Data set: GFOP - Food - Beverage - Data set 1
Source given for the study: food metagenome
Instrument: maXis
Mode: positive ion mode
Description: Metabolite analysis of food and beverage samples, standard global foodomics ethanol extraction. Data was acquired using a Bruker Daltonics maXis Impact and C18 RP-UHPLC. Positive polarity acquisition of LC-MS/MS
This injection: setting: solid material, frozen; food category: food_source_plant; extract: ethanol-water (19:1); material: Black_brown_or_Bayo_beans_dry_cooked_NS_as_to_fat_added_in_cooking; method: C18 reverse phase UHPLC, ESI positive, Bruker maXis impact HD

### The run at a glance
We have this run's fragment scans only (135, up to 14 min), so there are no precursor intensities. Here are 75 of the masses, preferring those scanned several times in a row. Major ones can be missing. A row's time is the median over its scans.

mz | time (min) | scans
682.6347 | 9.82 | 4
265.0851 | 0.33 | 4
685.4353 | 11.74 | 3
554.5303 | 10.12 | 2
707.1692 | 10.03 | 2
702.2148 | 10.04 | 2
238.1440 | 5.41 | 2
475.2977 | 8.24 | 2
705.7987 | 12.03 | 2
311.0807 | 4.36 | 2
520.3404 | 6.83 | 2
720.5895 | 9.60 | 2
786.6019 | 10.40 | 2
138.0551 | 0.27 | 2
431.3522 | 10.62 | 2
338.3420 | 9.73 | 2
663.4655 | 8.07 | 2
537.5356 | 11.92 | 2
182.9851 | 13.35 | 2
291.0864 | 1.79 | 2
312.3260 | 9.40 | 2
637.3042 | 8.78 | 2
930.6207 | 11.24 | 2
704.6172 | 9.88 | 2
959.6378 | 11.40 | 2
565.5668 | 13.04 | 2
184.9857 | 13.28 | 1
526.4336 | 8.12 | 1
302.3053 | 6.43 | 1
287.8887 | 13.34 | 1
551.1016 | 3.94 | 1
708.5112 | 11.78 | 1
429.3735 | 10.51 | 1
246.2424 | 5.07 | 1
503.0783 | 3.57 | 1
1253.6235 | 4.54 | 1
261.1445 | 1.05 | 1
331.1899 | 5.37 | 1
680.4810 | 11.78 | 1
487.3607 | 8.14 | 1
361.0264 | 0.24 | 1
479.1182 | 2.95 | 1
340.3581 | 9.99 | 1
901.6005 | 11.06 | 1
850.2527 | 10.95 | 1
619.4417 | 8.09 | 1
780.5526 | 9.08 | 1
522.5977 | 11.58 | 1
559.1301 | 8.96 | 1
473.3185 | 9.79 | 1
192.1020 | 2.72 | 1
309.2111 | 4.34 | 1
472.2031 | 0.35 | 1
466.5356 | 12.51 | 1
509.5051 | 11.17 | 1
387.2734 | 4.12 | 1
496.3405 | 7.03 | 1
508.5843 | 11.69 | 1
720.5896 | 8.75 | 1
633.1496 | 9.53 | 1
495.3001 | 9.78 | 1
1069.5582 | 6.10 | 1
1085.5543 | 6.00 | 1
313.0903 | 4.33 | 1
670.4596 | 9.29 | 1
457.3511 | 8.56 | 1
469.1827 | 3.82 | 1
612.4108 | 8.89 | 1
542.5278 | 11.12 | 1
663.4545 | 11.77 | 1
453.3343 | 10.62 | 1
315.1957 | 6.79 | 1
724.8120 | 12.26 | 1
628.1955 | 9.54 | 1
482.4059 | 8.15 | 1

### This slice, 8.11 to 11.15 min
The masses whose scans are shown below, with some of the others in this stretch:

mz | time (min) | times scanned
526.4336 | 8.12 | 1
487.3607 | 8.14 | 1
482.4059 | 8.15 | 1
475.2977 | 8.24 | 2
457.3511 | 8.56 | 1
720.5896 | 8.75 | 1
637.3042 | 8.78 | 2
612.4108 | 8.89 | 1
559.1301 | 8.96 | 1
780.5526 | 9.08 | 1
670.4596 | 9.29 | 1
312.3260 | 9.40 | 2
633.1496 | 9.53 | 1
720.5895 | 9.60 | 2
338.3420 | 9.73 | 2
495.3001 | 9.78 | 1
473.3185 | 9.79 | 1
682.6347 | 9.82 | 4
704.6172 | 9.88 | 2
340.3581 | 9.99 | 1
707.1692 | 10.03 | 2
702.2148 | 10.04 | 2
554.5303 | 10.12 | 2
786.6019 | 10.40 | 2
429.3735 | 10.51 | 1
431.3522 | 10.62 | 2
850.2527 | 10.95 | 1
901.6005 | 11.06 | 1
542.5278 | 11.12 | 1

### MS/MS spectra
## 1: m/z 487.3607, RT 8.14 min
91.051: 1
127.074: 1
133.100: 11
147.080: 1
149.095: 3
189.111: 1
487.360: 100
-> C25H52NaO7+; most likely C25H52O7 as [M+Na]+. No structure assigned. Another ion of the same compound would help confirm this.
Fragment ions:
- 133.100 C10H13+
- 147.080 C10H11O+
- 487.360 C25H52NaO7+ precursor

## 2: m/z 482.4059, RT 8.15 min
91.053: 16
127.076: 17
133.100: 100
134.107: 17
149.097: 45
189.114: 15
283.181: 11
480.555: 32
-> Elutes with scan 1, and together they fit one molecule, C25H52O7, as [M+Na]+ there and [M+NH4]+ here. So this ion is probably C25H56NO7+.

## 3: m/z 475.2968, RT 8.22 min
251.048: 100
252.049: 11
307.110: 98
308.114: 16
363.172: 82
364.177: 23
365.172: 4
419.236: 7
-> C28H44O4P+; most likely C28H43O4P as [M+H]+. No structure assigned. Likely class: Organic phosphoric acids and derivatives.
Fragment ions:
- 251.048 C12H12O4P+
- 307.110 C16H20O4P+
- 363.172 C20H28O4P+
- 419.236 C24H36O4P+

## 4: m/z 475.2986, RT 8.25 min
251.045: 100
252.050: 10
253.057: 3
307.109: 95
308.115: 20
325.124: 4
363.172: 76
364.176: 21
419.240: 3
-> C28H44O4P+; most likely C28H43O4P as [M+H]+. No structure assigned. A better scan would help confirm this.
Fragment ions:
- 307.109 C16H20O4P+
- 363.172 C20H28O4P+
Chance of each structure for C28H43O4P [M+H]+:
- 36% bis(2,4-ditert-butylphenyl) hydrogen phosphate, CC(C)(C)c1ccc(OP(=O)(O)Oc2ccc(C(C)(C)C)cc2C(C)(C)C)c(C(C)(C)C)c1
- 5% bis(2,6-ditert-butylphenyl) hydrogen phosphate, CC(C)(C)c1cccc(C(C)(C)C)c1OP(=O)(O)Oc1c(C(C)(C)C)cccc1C(C)(C)C
- 3% bis(4-tert-butylphenyl) 2-ethylhexyl phosphate, CCCCC(CC)COP(=O)(Oc1ccc(C(C)(C)C)cc1)Oc1ccc(C(C)(C)C)cc1
- 3% CC(C)(C)CC(C)(C)c1ccc(OP(=O)(O)Oc2ccc(C(C)(C)CC(C)(C)C)cc2)cc1
- 53% none of these

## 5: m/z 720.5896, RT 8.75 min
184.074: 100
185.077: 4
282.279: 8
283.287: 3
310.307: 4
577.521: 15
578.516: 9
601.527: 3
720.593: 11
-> [M+H]+ of PC O-32:0, C40H82NO7P (rule-based lipid annotation).
Fragment ions:
- 184.074 C5H15NO4P+
- 282.279 C18H36NO+
- 577.521 C37H69O4+
- 720.593 C40H83NO7P+ precursor

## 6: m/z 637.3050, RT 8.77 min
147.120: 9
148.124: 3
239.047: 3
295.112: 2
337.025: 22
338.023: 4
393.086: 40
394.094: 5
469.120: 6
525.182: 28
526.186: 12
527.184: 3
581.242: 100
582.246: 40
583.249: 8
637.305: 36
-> Tentative composition C33H51O8P2+.
Fragment ions:
- 337.025 C11H15O8P2+
- 393.086 C15H23O8P2+
- 469.120 C21H27O8P2+
- 525.182 C25H35O8P2+
- 581.242 C29H43O8P2+
- 637.305 C33H51O8P2+ precursor
Chance of each structure for C33H50O8P2 [M+H]+:
- 47% CC(C)(C)c1ccc(OP2(=O)OCC3(CO2)COP(=O)(Oc2ccc(C(C)(C)C)cc2C(C)(C)C)OC3)c(C(C)(C)C)c1
- 53% none of these

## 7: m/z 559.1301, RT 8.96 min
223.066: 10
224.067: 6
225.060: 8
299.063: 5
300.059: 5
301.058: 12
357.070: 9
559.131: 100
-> Reads as siloxane background ion. A better scan would help confirm this.

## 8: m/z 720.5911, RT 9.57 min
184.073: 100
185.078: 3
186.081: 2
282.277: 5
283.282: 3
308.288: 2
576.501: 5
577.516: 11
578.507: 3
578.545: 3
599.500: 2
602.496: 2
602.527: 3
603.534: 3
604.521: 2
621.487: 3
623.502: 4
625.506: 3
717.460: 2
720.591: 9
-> Level 3: PC O-32:0 | C40H82NO7P | [M+H]+.
Fragment ions:
- 184.073 C5H15NO4P+
- 720.591 C40H83NO7P+ precursor

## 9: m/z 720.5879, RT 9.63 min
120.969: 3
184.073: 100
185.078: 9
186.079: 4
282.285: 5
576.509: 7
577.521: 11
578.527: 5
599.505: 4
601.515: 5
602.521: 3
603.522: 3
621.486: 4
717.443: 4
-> Level 3: PC O-32:0 | C40H82NO7P | [M+H]+. Sum composition; the individual chains are not resolved.
Fragment ions:
- 184.073 C5H15NO4P+
- 577.521 C37H69O4+

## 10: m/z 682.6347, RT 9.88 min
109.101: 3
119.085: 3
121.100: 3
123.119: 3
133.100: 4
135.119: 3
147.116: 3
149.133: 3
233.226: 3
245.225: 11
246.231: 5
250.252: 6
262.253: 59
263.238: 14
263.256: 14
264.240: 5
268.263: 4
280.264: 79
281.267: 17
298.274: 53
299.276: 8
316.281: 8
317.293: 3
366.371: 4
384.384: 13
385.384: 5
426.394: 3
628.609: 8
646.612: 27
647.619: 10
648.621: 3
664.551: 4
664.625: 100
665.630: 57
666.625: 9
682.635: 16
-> C42H84NO5+; most likely C42H83NO5 as [M+H]+. No structure assigned. Likely class: Sphingolipids.
Fragment ions:
- 262.253 C18H32N+
- 263.238 C18H31O+
- 268.263 C17H34NO+
- 280.264 C18H34NO+
- 298.274 C18H36NO2+
- 384.384 C24H50NO2+
- 646.612 C42H80NO3+
- 664.625 C42H82NO4+
- 682.635 C42H84NO5+ precursor

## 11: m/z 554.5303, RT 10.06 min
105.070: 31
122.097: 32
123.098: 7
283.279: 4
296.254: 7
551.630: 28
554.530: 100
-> C38H68NO+; most likely C38H67NO as [M+H]+. No structure assigned.
Fragment ions:
- 105.070 C8H9+
- 122.097 C8H12N+
- 554.530 C38H68NO+ precursor

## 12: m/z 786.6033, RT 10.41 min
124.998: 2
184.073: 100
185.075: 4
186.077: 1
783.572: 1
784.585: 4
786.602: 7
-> Lipid: PC 36:2 (C44H84NO8P, [M+H]+).
Fragment ions:
- 184.073 C5H15NO4P+
- 786.602 C44H85NO8P+ precursor

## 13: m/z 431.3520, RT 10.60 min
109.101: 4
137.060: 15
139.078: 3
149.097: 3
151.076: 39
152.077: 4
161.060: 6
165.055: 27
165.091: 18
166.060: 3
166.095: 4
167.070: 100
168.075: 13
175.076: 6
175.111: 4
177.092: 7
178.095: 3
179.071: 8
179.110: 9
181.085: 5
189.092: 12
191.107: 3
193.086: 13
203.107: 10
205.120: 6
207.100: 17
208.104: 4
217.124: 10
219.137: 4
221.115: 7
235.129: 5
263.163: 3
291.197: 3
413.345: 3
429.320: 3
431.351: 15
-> Tentative composition C28H47O3+.
Fragment ions:
- 137.060 C8H9O2+
- 151.076 C9H11O2+
- 161.060 C10H9O2+
- 165.055 C9H9O3+
- 165.091 C10H13O2+
- 167.070 C9H11O3+
- 175.076 C11H11O2+
- 175.111 C12H15O+
- 177.092 C11H13O2+
- 179.071 C10H11O3+
- 189.092 C12H13O2+
- 193.086 C11H13O3+
- 203.107 C13H15O2+
- 217.124 C14H17O2+
- 431.351 C28H47O3+ precursor

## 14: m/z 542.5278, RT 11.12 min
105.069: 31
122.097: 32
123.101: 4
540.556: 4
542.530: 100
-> Composition C37H68NO+; not identified further.
Fragment ions:
- 105.069 C8H9+
- 122.097 C8H12N+
- 542.530 C37H68NO+ precursor

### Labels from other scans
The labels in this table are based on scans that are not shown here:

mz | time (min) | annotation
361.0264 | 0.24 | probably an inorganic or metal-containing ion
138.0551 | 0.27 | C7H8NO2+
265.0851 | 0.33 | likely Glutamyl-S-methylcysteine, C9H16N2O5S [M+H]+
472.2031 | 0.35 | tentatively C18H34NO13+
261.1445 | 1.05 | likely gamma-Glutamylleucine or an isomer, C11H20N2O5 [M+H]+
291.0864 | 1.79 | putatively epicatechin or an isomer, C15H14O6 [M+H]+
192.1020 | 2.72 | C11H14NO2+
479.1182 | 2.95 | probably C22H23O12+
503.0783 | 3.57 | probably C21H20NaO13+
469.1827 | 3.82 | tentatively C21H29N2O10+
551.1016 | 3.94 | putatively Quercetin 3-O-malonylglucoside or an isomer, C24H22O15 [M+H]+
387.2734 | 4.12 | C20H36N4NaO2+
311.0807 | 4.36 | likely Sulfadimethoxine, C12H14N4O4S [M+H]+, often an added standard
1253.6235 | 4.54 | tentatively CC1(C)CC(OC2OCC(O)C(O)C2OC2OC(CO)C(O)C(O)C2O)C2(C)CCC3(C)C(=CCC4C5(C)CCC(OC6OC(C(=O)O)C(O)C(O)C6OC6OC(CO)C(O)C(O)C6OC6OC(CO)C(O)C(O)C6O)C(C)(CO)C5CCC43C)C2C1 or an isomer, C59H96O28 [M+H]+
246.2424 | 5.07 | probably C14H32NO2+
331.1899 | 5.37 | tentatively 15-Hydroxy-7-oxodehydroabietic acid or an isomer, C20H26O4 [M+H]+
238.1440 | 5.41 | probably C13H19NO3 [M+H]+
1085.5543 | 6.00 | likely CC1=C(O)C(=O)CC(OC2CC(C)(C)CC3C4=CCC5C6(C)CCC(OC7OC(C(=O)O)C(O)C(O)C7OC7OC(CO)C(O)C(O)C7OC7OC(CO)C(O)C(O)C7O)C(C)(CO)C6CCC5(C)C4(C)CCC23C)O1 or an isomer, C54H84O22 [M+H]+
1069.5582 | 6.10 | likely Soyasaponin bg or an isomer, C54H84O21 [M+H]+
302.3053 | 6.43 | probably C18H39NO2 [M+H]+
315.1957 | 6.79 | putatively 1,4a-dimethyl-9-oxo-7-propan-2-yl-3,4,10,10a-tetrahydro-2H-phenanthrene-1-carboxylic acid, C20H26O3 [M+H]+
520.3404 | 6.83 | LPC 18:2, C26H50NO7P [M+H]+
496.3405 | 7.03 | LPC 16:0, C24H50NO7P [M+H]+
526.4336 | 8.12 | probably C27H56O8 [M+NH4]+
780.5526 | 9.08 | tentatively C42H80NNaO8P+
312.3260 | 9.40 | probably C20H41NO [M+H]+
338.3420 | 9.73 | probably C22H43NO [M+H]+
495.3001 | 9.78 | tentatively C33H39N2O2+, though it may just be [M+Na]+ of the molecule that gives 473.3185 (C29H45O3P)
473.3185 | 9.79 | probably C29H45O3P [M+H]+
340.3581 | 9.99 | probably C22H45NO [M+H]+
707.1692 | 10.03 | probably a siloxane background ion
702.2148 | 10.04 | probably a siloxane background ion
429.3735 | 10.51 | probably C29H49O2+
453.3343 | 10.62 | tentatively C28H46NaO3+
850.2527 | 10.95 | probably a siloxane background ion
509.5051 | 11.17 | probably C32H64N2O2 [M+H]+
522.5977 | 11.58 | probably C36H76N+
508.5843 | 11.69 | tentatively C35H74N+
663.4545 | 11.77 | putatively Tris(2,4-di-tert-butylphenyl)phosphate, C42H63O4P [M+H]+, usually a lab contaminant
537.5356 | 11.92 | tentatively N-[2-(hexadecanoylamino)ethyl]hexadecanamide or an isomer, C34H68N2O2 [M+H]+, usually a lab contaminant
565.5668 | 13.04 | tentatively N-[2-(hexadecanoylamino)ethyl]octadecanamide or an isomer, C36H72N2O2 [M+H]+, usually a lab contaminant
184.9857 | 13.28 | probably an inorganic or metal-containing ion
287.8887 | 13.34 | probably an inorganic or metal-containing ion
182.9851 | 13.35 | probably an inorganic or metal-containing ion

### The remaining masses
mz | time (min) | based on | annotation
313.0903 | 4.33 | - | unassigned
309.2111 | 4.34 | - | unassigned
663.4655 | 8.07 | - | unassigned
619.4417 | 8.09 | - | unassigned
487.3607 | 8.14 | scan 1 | probably C25H52O7 [M+Na]+
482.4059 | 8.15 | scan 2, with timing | probably [M+NH4]+ of the molecule that gives 487.3607 (C25H52O7)
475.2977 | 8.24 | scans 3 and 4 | probably C28H43O4P [M+H]+
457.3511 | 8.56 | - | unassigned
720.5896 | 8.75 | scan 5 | PC O-32:0, C40H82NO7P [M+H]+
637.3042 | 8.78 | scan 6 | tentatively C33H51O8P2+
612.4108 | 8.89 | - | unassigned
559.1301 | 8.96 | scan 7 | probably a siloxane background ion
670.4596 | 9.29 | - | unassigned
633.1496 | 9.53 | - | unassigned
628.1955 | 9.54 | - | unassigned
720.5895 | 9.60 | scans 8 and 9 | PC O-32:0, C40H82NO7P [M+H]+
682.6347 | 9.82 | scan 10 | probably C42H83NO5 [M+H]+
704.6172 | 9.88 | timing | probably [M+Na]+ of the molecule that gives 682.6347 (C42H83NO5)
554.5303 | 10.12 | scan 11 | probably C38H67NO [M+H]+
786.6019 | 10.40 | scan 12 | PC 36:2, C44H84NO8P [M+H]+
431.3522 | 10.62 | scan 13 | tentatively C28H47O3+
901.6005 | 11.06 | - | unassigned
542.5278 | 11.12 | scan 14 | C37H68NO+
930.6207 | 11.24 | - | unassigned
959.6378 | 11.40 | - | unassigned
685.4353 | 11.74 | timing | probably [M+Na]+ of the molecule that gives 663.4545 (putatively Tris(2,4-di-tert-butylphenyl)phosphate), usually a lab contaminant
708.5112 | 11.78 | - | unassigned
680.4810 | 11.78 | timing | probably [M+NH4]+ of the molecule that gives 663.4545 (putatively Tris(2,4-di-tert-butylphenyl)phosphate), usually a lab contaminant
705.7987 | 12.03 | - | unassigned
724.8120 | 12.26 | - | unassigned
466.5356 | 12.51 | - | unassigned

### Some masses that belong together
- At 8.14 min, 2 masses probably come from one molecule, C25H52O7: 487.3607 [M+Na]+ and 482.4059 [M+NH4]+.
- At 9.82 min, 2 masses probably come from one molecule, C42H83NO5: 682.6347 [M+H]+ and 704.6172 [M+Na]+.
- At 11.77 min, 3 masses probably come from one molecule, putatively Tris(2,4-di-tert-butylphenyl)phosphate (C42H63O4P), usually a lab contaminant: 663.4545 [M+H]+, 685.4353 [M+Na]+ and 680.4810 [M+NH4]+.